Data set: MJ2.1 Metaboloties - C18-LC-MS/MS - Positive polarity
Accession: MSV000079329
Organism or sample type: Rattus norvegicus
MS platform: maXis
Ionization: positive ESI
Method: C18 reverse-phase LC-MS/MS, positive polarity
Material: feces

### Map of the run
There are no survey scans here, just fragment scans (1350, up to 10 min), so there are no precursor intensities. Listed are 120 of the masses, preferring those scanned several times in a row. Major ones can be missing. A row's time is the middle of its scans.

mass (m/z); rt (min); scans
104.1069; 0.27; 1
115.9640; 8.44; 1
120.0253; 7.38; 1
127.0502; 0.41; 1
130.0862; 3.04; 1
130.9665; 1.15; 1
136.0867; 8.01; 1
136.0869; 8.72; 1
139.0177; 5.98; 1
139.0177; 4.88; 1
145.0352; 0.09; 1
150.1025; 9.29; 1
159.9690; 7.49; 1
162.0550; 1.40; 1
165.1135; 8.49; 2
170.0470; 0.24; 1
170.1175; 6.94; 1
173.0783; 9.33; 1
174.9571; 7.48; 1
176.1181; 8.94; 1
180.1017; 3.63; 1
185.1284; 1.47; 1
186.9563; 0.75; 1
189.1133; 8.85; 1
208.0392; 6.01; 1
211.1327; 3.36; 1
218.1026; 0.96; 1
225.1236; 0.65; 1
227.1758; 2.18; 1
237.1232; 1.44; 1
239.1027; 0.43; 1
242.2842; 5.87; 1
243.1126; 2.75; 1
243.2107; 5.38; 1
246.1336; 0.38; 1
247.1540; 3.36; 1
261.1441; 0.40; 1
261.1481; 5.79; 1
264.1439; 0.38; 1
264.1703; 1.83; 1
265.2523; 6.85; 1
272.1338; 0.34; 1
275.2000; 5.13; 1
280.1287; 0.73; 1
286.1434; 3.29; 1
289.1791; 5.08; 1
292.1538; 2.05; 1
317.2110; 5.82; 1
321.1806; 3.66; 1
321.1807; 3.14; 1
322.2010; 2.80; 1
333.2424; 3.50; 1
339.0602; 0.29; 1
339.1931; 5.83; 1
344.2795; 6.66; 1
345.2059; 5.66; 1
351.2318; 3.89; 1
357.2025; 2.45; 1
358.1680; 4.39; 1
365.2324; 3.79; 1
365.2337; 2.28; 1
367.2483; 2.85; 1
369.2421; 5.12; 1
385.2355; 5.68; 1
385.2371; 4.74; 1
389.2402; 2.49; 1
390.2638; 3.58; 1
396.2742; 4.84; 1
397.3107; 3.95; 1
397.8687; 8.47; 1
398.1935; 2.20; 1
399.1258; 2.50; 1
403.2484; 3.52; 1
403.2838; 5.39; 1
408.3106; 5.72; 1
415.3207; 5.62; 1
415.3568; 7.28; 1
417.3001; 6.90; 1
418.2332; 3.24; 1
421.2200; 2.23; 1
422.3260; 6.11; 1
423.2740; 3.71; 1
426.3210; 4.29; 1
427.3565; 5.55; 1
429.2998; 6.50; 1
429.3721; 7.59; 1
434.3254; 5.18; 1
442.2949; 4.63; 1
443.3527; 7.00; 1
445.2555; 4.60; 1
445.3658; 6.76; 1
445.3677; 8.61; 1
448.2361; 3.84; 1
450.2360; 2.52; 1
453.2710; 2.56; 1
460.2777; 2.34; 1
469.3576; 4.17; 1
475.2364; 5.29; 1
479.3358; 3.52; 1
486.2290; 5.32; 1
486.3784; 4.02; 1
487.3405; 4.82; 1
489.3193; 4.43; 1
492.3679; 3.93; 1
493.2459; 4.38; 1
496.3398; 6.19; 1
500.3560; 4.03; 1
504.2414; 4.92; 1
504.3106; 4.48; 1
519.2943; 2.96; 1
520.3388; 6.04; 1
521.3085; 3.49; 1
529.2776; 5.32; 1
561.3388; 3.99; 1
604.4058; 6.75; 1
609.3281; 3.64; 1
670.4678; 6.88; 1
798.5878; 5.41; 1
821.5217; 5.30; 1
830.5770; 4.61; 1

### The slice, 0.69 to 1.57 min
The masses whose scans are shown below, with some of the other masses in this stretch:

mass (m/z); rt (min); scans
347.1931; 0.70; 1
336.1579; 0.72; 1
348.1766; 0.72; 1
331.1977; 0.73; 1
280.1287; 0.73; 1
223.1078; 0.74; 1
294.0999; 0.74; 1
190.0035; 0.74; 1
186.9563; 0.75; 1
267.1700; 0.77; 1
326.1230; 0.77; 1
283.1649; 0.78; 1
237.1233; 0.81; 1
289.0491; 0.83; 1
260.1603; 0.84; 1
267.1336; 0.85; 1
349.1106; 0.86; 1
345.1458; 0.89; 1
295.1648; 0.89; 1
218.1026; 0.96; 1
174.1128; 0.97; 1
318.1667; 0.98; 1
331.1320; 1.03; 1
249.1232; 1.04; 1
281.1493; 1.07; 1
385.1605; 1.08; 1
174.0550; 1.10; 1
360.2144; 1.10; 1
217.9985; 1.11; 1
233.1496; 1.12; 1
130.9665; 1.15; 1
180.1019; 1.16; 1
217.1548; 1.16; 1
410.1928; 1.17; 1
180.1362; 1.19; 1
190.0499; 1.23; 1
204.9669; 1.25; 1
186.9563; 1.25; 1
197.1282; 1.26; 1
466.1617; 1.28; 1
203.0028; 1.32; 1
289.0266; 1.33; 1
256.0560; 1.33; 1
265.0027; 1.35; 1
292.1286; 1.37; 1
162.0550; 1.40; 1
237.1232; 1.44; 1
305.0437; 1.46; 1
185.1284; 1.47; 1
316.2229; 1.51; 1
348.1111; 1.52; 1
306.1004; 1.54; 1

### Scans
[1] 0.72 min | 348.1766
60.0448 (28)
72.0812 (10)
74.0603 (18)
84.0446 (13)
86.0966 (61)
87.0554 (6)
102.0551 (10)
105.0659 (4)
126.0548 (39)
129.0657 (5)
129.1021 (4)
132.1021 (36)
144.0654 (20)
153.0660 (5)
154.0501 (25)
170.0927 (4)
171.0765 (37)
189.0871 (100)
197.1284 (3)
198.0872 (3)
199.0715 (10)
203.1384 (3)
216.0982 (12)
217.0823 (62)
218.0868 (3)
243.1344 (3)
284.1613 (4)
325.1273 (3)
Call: Ion C14H26N3O7+, likely [M+H]+ of C14H25N3O7; structure open. Likely class: Carboxylic acids and derivatives.
Chance of each structure for C14H25N3O7 [M+H]+:
- Ser-Glu-Leu, CC(C)CC(NC(=O)C(CCC(=O)O)NC(=O)C(N)CO)C(=O)O: 0.24
- Ser-Glu-Ile, CCC(C)C(NC(=O)C(CCC(=O)O)NC(=O)C(N)CO)C(=O)O: 0.07
- not listed: 0.69

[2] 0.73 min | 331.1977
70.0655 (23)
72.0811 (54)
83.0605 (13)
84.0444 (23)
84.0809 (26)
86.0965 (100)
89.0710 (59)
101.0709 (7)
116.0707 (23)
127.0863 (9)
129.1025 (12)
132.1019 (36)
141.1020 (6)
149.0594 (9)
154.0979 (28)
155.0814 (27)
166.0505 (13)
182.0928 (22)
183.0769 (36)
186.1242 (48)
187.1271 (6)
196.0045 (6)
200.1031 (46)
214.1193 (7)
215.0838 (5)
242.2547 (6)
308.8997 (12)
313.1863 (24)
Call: Mass differences fit H2O to 313.1863. Tentatively Asn-Val-Val, CC(C)C(NC(=O)C(NC(=O)C(N)CC(N)=O)C(C)C)C(=O)O or a related isomer (C14H26N4O5, [M+H]+).
Chance of each structure for C14H26N4O5 [M+H]+:
- Asn-Val-Val, CC(C)C(NC(=O)C(NC(=O)C(N)CC(N)=O)C(C)C)C(=O)O: 0.35
- Gln-Ala-Leu, CC(C)CC(NC(=O)C(C)NC(=O)C(N)CCC(N)=O)C(=O)O: 0.04
- not listed: 0.61

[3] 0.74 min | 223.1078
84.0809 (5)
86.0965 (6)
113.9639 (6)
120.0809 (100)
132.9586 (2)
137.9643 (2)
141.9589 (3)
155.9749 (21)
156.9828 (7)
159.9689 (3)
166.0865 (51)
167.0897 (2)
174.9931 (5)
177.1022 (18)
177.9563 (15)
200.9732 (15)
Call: Mass differences fit CH2O2 to 177.1022. Assigned product ions: 177.1022 C10H13N2O+, 166.0865 C9H12NO2+, 120.0809 C8H10N+. [M+H]+ of C11H14N2O3; probably Glycyl-phenylalanine, NCC(=O)NC(Cc1ccccc1)C(=O)O or a near isomer. Likely class: Carboxylic acids and derivatives.

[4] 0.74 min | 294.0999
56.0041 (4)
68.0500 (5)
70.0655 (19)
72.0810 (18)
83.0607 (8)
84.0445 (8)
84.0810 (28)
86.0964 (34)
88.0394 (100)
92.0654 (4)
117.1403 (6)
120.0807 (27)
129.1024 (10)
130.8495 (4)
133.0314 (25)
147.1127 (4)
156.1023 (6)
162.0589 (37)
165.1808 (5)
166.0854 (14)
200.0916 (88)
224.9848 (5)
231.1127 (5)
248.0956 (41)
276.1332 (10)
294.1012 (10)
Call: Mass differences fit CH2O2 to 248.0956, C5H8O4 to 162.0589. Small ions: 120.0807 C8H10N+, 88.0394 C3H6NO2+, 86.0964 C5H12N+, 84.0810 C5H10N+, 70.0655 C4H8N+. Formula candidates: C11H20NO6S+, score 0.45.

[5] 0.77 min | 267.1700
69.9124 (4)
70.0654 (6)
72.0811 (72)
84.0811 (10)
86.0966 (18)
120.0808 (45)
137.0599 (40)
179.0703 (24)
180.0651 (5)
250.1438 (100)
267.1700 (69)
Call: Mass differences fit NH3 to 250.1438. Assigned product ions: 250.1438 C14H20NO3+, 72.0811 C4H10N+. [M+H]+ of C14H22N2O3, probably COc1cc(CCC(=O)NCCCCN)ccc1O.
Chance of each structure for C14H22N2O3 [M+H]+:
- COc1cc(CCC(=O)NCCCCN)ccc1O: 0.74
- not listed: 0.26

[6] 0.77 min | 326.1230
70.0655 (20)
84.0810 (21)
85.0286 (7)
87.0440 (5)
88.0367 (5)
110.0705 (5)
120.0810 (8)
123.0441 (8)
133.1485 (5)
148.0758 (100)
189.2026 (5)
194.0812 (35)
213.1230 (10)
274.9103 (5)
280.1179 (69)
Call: Mass differences fit CH2O2 to 280.1179, C5H8O4 to 194.0812. Tentatively O=C(O)CCCC(NC(Cc1ccc(O)cc1)C(=O)O)C(=O)O or a related isomer (C15H19NO7, [M+H]+). Likely class: Carboxylic acids and derivatives.
Chance of each structure:
- O=C(O)CCCC(NC(Cc1ccc(O)cc1)C(=O)O)C(=O)O as [M+H]+: 0.35
- CC(=O)OC(C)C(NC(Cc1ccc(O)cc1)C(=O)O)C(=O)O as [M+H]+: 0.04
- N-Fructosyl tyrosine, O=C(O)C(Cc1ccc(O)cc1)NCC1(O)OC(CO)C(O)C1O as [M+H-H2O]+: 0.03
- not listed: 0.58

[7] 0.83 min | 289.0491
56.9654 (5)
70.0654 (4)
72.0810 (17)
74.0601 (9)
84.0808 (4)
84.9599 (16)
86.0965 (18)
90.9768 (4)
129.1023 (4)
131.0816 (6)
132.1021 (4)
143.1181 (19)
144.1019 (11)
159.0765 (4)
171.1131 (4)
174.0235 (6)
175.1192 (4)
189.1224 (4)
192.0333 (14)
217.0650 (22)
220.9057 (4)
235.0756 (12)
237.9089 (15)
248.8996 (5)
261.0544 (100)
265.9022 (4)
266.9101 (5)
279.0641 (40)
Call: Mass differences fit CO to 261.0544. Small ions: 131.0816 C5H11N2O2+, 86.0965 C5H12N+, 74.0601 C3H8NO+, 72.0810 C4H10N+.

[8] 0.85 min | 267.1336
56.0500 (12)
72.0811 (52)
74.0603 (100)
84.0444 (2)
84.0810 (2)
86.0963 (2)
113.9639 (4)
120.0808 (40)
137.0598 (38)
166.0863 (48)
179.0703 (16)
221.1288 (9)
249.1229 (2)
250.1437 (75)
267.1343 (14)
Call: [M+H]+ of C13H18N2O4; probably H-Thr-Phe-OH, CC(O)C(N)C(=O)NC(Cc1ccccc1)C(=O)O or a near isomer.

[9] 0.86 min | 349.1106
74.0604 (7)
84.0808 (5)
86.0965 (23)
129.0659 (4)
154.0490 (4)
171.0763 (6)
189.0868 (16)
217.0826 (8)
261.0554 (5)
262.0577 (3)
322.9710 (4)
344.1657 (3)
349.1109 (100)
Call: Small ions: 171.0763 C7H11N2O3+, 129.0659 C5H9N2O2+, 86.0965 C5H12N+, 84.0808 C5H10N+, 74.0604 C3H8NO+.

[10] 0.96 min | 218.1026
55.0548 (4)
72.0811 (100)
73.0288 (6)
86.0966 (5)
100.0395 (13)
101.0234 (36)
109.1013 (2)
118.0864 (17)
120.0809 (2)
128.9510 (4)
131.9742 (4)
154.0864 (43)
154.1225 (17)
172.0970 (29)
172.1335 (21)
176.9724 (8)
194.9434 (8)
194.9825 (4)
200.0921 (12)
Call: Mass differences fit H2O to 200.0921, CH2O2 to 172.0970, CH2O2 + H2O to 154.0864. [M+H]+ of C9H15NO5, probably 2-(3-carboxypropanoylamino)-3-methylbutanoic acid, CC(C)C(NC(=O)CCC(=O)O)C(=O)O. Likely class: Carboxylic acids and derivatives.
Chance of each structure for C9H15NO5 [M+H]+:
- 2-(3-carboxypropanoylamino)-3-methylbutanoic acid, CC(C)C(NC(=O)CCC(=O)O)C(=O)O: 0.71
- not listed: 0.29

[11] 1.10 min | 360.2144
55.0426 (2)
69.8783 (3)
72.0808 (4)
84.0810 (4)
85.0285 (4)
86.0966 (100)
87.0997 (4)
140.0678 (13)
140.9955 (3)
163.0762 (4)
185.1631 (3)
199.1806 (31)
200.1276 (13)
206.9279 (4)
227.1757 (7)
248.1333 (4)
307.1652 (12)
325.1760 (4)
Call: Tentatively Leu-Leu-Asp, CC(C)CC(N)C(=O)NC(CC(C)C)C(=O)NC(CC(=O)O)C(=O)O or a related isomer (C16H29N3O6, [M+H]+).
Chance of each structure for C16H29N3O6 [M+H]+:
- Leu-Leu-Asp, CC(C)CC(N)C(=O)NC(CC(C)C)C(=O)NC(CC(=O)O)C(=O)O: 0.30
- Leu-Ile-Asp, CCC(C)C(NC(=O)C(N)CC(C)C)C(=O)NC(CC(=O)O)C(=O)O: 0.07
- Ile-Leu-Asp, CCC(C)C(N)C(=O)NC(CC(C)C)C(=O)NC(CC(=O)O)C(=O)O: 0.05
- Ile-Ile-Asp, CCC(C)C(N)C(=O)NC(C(=O)NC(CC(=O)O)C(=O)O)C(C)CC: 0.05
- not listed: 0.53

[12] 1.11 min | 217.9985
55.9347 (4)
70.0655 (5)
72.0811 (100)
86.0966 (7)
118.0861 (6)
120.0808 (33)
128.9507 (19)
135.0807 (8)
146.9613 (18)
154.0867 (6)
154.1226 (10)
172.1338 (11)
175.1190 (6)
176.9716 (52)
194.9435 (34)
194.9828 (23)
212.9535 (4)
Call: Reads as inorganic or metal-containing ion.

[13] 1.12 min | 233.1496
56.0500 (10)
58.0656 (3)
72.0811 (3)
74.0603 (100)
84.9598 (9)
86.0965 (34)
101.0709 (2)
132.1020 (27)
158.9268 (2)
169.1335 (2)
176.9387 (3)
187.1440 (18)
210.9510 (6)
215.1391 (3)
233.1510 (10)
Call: Mass differences fit CH2O2 to 187.1440. Ion C10H21N2O4+, likely [M+H]+ of C10H20N2O4; structure open. Likely class: Carboxylic acids and derivatives.

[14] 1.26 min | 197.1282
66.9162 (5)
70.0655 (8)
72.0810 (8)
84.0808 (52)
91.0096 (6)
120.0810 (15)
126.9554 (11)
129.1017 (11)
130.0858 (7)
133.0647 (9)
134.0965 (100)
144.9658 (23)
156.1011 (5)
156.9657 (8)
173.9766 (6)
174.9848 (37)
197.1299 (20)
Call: Assigned product ions: 134.0965 C9H12N+, 129.1017 C6H13N2O+, 120.0810 C8H10N+, 84.0808 C5H10N+. Ion formula probably C10H17N2O2+.
Chance of each structure for C10H16N2O2 [M+H]+:
- alpha-Amino-1H-pyrrole-1-hexanoic acid, NC(CCCCn1cccc1)C(=O)O: 0.47
- not listed: 0.53

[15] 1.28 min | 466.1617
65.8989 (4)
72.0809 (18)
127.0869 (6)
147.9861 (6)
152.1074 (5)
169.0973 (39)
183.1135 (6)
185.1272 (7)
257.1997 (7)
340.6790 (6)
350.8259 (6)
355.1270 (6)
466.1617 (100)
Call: Small ions: 169.0973 C8H13N2O2+, 152.1074 C9H14NO+, 127.0869 C6H11N2O+, 72.0809 C4H10N+. Formula candidates: C19H29N3NaO7S+, score 0.08.

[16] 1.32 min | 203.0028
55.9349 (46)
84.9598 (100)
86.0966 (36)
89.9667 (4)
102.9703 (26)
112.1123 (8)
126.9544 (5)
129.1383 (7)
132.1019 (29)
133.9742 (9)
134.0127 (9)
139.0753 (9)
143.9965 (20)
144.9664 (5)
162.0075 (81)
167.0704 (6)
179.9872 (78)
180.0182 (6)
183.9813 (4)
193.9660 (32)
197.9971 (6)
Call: No annotation.

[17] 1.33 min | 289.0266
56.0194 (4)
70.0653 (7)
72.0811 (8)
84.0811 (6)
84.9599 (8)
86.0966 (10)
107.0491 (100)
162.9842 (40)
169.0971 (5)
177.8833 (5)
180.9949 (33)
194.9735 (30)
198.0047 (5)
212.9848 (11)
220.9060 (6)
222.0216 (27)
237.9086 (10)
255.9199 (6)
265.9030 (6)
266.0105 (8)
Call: Reads as inorganic or metal-containing ion. A better scan would help confirm this.

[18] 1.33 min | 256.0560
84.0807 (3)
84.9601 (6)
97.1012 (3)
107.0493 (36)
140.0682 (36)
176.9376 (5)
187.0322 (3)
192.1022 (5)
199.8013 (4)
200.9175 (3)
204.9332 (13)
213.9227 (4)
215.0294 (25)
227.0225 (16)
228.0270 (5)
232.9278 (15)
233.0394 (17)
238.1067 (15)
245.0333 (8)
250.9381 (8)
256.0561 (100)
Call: No annotation.

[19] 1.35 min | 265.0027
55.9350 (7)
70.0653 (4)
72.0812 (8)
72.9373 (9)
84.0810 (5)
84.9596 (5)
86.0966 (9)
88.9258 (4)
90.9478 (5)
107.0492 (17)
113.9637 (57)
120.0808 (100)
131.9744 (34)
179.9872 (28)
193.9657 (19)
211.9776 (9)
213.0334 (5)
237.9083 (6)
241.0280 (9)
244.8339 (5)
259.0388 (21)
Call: Likely iron adduct ion: FeC11H10N2ONa+.

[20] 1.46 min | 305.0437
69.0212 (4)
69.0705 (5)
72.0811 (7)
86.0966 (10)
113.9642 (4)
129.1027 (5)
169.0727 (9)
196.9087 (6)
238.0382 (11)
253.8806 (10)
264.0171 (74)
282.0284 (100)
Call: Small ions: 86.0966 C5H12N+, 72.0811 C4H10N+.

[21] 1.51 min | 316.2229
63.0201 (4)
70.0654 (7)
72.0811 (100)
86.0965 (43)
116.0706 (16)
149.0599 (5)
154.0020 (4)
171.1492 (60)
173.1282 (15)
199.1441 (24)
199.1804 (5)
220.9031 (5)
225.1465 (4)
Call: Assigned ions: 199.1441 C10H19N2O2+, 173.1282 C8H17N2O2+, 171.1492 C9H19N2O+, 116.0706 C5H10NO2+, 86.0965 C5H12N+, 72.0811 C4H10N+. Tentatively CC(C)C(N)C(=O)NC(C(=O)NC(C(=O)O)C(C)C)C(C)C or a related isomer (C15H29N3O4, [M+H]+). Likely class: Polypeptides.

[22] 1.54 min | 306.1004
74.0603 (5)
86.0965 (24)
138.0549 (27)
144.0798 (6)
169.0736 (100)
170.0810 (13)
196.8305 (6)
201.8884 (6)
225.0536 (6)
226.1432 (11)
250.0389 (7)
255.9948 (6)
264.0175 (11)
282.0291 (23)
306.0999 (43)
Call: Mass differences fit SO3 to 226.1432. Small ions: 86.0965 C5H12N+, 74.0603 C3H8NO+. Formula candidates: C12H20NO6S+, score 0.55. The first would be C12H19NO6S as [M+H]+.

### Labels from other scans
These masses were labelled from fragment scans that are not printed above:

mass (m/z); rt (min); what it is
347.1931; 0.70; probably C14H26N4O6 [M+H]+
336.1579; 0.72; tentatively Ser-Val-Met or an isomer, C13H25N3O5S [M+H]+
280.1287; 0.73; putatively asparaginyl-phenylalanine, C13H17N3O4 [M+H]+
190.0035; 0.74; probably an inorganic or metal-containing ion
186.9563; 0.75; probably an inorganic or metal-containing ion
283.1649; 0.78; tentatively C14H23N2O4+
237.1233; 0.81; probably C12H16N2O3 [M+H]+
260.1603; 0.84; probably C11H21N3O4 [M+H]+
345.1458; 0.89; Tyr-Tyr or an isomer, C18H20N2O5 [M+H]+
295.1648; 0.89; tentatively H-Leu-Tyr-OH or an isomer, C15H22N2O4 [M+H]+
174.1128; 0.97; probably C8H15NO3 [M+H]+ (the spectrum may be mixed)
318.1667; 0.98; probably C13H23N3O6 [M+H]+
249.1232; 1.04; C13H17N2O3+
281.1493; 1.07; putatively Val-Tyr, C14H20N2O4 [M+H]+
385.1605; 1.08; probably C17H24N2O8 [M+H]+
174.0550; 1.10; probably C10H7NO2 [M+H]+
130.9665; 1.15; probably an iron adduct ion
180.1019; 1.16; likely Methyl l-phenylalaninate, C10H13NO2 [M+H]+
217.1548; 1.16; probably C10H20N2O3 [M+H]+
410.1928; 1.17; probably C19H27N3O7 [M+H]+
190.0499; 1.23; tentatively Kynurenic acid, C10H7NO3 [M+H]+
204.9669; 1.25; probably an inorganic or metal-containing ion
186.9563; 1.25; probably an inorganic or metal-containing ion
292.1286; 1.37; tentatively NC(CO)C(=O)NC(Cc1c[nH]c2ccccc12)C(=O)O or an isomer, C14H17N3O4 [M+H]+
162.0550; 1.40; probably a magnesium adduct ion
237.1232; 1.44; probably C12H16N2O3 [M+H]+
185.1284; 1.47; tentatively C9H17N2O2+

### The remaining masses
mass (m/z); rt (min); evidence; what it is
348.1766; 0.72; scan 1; probably C14H25N3O7 [M+H]+
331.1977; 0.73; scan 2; tentatively Asn-Val-Val or an isomer, C14H26N4O5 [M+H]+
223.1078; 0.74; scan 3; likely Glycyl-phenylalanine or an isomer, C11H14N2O3 [M+H]+
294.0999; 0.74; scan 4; unassigned
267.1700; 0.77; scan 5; likely COc1cc(CCC(=O)NCCCCN)ccc1O, C14H22N2O3 [M+H]+
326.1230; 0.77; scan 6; tentatively O=C(O)CCCC(NC(Cc1ccc(O)cc1)C(=O)O)C(=O)O or an isomer, C15H19NO7 [M+H]+
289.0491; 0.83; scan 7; unassigned
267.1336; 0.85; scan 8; likely H-Thr-Phe-OH or an isomer, C13H18N2O4 [M+H]+
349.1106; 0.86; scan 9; unassigned
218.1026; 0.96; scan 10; likely 2-(3-carboxypropanoylamino)-3-methylbutanoic acid, C9H15NO5 [M+H]+
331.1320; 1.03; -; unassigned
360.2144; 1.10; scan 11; tentatively Leu-Leu-Asp or an isomer, C16H29N3O6 [M+H]+
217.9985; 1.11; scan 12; probably an inorganic or metal-containing ion
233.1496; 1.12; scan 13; probably C10H20N2O4 [M+H]+
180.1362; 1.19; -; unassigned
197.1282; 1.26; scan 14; tentatively C10H17N2O2+
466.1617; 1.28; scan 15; unassigned
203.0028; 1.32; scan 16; unassigned
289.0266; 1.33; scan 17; probably an inorganic or metal-containing ion
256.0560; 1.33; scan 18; unassigned
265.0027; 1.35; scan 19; probably an iron adduct ion
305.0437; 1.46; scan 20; unassigned
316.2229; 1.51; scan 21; tentatively CC(C)C(N)C(=O)NC(C(=O)NC(C(=O)O)C(C)C)C(C)C or an isomer, C15H29N3O4 [M+H]+
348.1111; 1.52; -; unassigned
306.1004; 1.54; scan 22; unassigned